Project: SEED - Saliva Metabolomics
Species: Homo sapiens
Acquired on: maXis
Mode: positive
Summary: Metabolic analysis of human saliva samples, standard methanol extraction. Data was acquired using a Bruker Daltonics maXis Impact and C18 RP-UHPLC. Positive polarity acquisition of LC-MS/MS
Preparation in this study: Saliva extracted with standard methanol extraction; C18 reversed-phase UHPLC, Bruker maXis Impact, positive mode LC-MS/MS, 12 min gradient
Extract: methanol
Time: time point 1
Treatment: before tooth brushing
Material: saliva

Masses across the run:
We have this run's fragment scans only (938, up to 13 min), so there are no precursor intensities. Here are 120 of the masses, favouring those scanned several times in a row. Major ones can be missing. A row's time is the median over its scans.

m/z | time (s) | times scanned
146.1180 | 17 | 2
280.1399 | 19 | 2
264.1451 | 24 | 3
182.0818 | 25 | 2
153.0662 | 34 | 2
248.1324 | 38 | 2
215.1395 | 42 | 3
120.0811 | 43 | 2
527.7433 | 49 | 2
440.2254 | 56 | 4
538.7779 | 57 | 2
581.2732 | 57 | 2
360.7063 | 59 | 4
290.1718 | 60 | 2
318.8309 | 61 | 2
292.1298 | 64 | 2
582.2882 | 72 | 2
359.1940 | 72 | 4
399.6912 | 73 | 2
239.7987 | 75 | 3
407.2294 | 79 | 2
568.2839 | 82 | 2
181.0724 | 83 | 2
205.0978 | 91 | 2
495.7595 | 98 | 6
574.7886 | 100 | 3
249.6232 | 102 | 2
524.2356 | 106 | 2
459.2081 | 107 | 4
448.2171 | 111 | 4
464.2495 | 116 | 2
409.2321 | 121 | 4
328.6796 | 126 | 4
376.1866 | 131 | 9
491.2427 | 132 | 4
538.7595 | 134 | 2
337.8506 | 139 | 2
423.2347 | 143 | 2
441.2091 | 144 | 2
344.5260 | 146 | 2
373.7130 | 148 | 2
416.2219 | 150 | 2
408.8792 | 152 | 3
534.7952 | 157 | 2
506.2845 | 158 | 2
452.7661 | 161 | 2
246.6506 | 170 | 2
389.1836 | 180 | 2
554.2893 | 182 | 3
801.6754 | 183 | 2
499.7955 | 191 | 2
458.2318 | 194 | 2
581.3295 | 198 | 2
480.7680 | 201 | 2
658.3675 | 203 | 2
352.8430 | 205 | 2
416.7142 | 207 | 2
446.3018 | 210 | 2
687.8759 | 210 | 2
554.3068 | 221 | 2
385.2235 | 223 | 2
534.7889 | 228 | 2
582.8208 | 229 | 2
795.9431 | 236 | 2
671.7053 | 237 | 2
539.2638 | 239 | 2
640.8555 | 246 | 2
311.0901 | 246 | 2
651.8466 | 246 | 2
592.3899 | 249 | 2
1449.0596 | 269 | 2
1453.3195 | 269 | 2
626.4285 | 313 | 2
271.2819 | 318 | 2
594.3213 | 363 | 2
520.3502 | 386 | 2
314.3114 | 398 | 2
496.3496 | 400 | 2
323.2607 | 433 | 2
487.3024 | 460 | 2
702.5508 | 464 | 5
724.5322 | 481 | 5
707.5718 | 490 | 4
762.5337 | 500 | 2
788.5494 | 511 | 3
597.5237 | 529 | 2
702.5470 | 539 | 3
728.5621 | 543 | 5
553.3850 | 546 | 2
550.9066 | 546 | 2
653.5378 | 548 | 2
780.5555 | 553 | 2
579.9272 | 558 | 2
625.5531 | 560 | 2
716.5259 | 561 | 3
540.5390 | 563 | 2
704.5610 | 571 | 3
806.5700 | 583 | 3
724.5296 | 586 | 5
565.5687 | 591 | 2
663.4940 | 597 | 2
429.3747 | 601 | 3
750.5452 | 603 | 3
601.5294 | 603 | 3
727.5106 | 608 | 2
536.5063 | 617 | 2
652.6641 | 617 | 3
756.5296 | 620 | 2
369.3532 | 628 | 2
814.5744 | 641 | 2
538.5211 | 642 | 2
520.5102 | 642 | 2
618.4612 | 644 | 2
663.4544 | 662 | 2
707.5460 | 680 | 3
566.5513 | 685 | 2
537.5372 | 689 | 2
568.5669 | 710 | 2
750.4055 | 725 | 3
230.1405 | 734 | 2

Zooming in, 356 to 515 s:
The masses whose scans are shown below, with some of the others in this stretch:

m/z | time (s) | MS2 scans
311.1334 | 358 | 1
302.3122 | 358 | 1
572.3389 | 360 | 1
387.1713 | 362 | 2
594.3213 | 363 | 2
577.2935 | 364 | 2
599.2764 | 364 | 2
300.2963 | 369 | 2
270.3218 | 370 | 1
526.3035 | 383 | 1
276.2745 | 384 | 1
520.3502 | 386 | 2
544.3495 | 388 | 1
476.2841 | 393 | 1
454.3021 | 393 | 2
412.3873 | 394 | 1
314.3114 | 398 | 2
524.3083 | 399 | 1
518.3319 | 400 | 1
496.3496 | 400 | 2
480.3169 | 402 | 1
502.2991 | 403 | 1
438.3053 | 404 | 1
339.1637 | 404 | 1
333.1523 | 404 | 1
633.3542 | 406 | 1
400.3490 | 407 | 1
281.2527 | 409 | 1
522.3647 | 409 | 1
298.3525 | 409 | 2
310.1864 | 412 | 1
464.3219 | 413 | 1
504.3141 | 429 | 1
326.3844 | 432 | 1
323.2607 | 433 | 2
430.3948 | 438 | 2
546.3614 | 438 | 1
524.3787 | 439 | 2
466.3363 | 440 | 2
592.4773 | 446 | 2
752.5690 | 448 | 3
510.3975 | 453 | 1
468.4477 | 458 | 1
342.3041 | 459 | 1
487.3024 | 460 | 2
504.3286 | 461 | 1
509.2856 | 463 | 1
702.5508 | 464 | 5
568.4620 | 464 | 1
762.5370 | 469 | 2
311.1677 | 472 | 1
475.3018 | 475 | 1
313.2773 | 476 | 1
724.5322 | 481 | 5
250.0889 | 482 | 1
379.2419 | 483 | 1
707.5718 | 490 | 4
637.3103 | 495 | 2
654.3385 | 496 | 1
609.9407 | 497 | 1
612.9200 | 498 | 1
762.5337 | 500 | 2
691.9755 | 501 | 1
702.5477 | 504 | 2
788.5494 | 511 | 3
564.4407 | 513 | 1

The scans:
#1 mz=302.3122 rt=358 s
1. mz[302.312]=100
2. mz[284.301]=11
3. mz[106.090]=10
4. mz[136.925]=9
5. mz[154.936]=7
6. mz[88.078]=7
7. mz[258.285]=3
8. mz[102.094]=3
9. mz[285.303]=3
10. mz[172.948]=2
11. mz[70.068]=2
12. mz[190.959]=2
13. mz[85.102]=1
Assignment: Losses from the precursor: H2O to 284.301. Fragments with one fitting formula: 85.102 C6H13+. No formula scored well. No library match.

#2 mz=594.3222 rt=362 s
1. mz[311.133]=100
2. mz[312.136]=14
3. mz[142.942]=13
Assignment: Best ion formula, uncertain: C24H49N3NaO12+. This ion alone may not settle the call.

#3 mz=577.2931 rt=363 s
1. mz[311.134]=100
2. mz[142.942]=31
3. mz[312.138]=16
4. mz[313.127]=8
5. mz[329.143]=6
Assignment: Ranked ion formulas (unconfirmed): C28H46N2NaO7S+, score 0.37. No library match.

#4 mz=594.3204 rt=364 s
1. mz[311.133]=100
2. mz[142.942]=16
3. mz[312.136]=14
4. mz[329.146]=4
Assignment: Best ion formula, uncertain: C24H49N3NaO12+. This ion alone may not settle the call.

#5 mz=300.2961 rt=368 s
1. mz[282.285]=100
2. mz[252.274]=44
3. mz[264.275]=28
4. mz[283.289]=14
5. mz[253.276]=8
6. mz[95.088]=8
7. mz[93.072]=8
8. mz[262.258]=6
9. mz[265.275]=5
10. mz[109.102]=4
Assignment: Losses from the precursor: H2O to 282.285, 2 H2O to 264.275. No formula scored well. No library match.

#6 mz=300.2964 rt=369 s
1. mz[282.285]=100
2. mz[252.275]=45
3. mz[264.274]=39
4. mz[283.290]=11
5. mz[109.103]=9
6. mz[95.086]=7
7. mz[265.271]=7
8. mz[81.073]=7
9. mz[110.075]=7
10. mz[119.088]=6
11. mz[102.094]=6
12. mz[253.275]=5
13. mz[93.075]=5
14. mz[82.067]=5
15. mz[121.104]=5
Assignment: Losses from the precursor: H2O to 282.285, 2 H2O to 264.274. Fragments with one fitting formula: 95.086 C7H11+. No formula scored well. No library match.

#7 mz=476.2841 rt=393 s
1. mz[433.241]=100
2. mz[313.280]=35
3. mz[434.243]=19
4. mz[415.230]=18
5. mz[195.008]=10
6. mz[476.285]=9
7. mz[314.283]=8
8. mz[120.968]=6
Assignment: Ranked ion formulas (unconfirmed): C27H42NO4S+, score 0.41. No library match.

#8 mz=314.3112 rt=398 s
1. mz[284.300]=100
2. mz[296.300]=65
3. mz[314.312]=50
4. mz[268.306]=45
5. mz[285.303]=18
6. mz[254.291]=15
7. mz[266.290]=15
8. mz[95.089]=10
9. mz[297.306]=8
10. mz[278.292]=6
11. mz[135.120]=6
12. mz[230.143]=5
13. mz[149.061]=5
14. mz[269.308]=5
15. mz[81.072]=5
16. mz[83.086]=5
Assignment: Losses from the precursor: H2O to 296.300, CH2O to 284.300, CH2O2 to 268.306, C2H4O2 to 254.291. No formula scored well. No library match.

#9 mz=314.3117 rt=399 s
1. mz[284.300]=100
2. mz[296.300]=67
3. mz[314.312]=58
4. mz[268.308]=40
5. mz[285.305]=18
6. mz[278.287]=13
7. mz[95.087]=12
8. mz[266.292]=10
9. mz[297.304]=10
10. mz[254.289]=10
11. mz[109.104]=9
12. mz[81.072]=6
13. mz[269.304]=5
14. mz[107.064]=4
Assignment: Losses from the precursor: H2O to 296.300. Fragments with one fitting formula: 95.087 C7H11+. No formula scored well. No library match.

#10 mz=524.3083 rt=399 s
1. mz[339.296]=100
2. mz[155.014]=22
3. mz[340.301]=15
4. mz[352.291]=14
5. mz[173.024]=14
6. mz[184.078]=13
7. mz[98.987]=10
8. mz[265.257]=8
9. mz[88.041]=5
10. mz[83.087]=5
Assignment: Best ion formula, uncertain: C24H46NO11+. The call may need more than this one scan.

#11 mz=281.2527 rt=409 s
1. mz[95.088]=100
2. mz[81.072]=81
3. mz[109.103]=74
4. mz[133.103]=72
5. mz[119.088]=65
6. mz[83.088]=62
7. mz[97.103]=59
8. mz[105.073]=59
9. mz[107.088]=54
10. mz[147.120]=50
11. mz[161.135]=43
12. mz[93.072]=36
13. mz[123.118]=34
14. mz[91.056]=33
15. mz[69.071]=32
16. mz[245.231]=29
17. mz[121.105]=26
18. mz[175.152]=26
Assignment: Losses from the precursor: 2 H2O to 245.231. No formula scored well. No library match.

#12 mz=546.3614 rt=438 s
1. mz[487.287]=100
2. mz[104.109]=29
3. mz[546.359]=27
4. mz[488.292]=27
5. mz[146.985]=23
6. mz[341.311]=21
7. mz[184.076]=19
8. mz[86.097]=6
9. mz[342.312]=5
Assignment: Losses from the precursor: C3H9N to 487.287. Fragments with one fitting formula: 86.097 C5H12N+. No formula scored well. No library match.

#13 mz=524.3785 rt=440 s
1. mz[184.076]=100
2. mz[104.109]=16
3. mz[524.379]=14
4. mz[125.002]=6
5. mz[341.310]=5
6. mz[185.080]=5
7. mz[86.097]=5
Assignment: Fragments with one fitting formula: 86.097 C5H12N+. Ranked ion formulas (unconfirmed): C26H54NO9+, score 0.55. The first would be C26H53NO9 as [M+H]+. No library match.

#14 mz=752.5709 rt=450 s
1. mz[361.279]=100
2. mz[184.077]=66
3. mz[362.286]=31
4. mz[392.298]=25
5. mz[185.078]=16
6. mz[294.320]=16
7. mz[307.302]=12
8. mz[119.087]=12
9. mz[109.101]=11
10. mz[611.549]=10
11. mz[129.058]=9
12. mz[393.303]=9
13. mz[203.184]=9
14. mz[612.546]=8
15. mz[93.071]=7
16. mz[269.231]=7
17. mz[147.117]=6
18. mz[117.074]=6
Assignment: Fragments with one fitting formula: 147.117 C11H15+, 109.101 C8H13+, 93.071 C7H9+. No formula scored well. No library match.

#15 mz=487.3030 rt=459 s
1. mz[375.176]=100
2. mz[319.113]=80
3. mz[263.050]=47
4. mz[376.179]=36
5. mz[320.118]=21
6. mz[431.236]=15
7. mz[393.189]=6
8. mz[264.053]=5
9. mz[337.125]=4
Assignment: Ranked ion formulas (unconfirmed): C36H39O+, score 0.08. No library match.

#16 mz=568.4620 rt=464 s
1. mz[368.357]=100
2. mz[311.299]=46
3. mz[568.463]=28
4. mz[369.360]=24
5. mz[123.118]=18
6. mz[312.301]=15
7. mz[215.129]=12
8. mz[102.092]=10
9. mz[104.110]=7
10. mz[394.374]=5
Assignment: Best ion formula, uncertain: C33H62NO6+. This scan alone may not settle the call. Much of the strong signal is not assigned to this ion.

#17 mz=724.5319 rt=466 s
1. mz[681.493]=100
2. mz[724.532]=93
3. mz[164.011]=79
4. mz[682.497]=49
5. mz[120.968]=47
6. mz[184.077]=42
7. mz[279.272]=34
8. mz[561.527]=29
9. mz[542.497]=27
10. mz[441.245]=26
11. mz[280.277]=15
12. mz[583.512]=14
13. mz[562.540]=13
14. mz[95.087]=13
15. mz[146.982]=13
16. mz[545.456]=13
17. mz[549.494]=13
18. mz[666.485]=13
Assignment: Losses from the precursor: C2H8NO4P to 583.512. No formula scored well. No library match.

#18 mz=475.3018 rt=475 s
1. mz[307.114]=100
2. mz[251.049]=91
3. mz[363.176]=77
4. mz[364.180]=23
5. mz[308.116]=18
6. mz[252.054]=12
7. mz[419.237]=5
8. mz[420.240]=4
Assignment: Ion C28H44O4P+, likely [M+H]+ of C28H43O4P; structure open. Much of the strong signal is not assigned to this ion.

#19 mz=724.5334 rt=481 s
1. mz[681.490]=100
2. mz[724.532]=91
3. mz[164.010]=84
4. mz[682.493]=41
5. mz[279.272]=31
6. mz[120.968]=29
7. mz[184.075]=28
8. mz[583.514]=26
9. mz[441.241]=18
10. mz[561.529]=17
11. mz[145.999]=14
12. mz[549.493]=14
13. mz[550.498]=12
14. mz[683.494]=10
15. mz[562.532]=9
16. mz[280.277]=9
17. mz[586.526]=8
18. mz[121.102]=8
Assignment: Losses from the precursor: C2H8NO4P to 583.514. Fragments with one fitting formula: 121.102 C9H13+. No formula scored well. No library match.

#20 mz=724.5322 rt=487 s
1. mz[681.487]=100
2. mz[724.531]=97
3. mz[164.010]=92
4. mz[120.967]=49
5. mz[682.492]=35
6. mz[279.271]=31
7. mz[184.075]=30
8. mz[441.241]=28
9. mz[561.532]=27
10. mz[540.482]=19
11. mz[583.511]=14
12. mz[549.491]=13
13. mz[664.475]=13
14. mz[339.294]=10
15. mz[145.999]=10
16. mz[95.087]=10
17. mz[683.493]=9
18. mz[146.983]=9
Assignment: Losses from the precursor: C2H8NO4P to 583.511. No formula scored well. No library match.

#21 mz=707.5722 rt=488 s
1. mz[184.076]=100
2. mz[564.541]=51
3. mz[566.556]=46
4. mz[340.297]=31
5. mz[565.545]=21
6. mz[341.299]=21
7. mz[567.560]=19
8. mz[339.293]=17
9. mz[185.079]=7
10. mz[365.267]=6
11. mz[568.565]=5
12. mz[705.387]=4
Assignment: Composition C38H80N2O7P+; not identified further. Class: Organic phosphoric acids and derivatives. This scan alone may not settle the call.

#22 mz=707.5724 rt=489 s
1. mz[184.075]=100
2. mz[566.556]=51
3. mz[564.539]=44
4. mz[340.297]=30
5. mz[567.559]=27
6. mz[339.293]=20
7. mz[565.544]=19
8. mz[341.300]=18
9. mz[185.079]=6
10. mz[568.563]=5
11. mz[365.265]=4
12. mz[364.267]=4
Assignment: Losses from the precursor: C2H8NO4P to 566.556. Composition C38H80N2O7P+; not identified further. Class: Organic phosphoric acids and derivatives. This scan alone may not settle the call.

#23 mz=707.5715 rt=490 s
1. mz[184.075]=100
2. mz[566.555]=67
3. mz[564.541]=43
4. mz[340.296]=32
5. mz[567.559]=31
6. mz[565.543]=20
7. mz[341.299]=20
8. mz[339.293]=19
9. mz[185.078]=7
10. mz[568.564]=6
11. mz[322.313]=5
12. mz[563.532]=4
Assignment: Composition C38H80N2O7P+; not identified further. Class: Organic phosphoric acids and derivatives. This scan alone may not settle the call.

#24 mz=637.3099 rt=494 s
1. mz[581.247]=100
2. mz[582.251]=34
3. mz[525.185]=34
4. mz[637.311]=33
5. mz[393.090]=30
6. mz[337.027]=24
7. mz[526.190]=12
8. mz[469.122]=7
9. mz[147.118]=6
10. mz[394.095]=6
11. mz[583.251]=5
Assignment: Losses from the precursor: C4H8 to 581.247. Best ion formula, uncertain: C33H51O8P2+.
Ranked candidates for C33H50O8P2 [M+H]+: 0.47 CC(C)(C)c1ccc(OP2(=O)OCC3(CO2)COP(=O)(Oc2ccc(C(C)(C)C)cc2C(C)(C)C)OC3)c(C(C)(C)C)c1 | 0.53 something else

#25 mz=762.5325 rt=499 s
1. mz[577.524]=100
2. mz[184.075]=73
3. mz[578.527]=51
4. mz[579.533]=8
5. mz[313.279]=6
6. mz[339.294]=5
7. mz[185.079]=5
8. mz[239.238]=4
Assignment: [M+H]+ of PS 34:1, C40H76NO10P (rule-based lipid annotation).

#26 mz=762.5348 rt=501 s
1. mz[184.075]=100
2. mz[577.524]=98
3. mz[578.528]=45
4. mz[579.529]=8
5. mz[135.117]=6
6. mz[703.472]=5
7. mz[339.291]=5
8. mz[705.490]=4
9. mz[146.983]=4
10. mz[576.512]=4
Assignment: Composition C40H77NO10P+; not identified further.

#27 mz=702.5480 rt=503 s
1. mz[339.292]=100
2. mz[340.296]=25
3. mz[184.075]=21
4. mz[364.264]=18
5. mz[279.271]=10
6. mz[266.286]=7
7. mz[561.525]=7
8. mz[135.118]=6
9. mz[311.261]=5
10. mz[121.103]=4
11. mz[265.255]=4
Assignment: Composition C39H77NO7P+; not identified further.

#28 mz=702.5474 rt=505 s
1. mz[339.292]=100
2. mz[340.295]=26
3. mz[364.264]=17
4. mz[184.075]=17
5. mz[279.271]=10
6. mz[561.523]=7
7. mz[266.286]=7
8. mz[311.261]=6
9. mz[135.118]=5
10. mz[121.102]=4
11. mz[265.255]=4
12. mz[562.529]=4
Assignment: Composition C39H77NO7P+; not identified further. Class: Glycerophospholipids.

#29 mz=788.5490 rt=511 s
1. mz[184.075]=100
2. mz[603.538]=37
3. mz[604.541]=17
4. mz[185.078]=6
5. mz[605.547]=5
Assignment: Level 3: PS 36:2 | C42H78NO10P | [M+H]+. Only the total of carbons and double bonds is known.

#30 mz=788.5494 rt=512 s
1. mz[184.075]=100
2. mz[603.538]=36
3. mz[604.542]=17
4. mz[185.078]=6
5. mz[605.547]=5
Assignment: [M+H]+ of PS 36:2, C42H78NO10P (rule-based lipid annotation). Sum composition; the individual chains are not resolved.

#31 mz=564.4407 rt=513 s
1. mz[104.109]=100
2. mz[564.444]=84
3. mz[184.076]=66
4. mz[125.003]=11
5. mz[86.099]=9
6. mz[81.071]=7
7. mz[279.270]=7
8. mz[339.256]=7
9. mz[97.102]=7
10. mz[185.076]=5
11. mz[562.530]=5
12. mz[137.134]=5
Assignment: Composition C30H63NO6P+; not identified further.

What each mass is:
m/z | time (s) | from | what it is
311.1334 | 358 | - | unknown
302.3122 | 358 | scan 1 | unknown
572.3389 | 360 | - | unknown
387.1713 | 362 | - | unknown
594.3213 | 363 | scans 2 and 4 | tentatively C24H49N3NaO12+
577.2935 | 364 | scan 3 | unknown
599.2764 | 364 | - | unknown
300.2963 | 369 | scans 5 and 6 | unknown
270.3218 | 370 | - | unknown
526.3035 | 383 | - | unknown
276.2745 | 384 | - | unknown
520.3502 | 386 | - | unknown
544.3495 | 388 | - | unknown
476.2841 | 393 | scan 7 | unknown
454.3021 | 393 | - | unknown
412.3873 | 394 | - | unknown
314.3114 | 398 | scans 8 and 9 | unknown
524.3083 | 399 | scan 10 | tentatively C24H46NO11+
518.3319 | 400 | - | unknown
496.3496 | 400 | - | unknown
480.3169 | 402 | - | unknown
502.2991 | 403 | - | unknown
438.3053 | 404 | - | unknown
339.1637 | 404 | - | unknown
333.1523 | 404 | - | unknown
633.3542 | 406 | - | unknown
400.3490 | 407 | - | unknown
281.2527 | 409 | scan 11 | unknown
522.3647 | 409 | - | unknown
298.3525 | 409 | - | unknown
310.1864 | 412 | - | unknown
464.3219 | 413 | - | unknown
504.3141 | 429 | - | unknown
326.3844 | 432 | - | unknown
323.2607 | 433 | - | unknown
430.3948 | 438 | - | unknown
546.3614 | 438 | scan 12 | unknown
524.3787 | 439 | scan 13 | unknown
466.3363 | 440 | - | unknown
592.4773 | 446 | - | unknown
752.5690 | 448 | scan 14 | unknown
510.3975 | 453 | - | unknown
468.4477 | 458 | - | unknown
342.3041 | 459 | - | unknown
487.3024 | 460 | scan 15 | unknown
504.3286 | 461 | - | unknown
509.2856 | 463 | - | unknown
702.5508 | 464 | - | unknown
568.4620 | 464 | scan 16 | tentatively C33H62NO6+ (the spectrum may be mixed)
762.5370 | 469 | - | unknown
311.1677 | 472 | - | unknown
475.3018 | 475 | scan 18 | probably C28H43O4P [M+H]+ (the spectrum may be mixed)
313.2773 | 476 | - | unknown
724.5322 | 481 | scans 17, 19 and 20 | unknown
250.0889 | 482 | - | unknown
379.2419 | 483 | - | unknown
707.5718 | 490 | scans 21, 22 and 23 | probably C38H80N2O7P+
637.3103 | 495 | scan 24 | tentatively C33H51O8P2+
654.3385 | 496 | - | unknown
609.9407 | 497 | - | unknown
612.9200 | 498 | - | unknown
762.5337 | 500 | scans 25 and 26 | PS 34:1, C40H76NO10P [M+H]+
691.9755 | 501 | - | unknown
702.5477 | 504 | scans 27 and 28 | C39H77NO7P+
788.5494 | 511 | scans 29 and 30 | PS 36:2, C42H78NO10P [M+H]+
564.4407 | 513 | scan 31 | probably C30H63NO6P+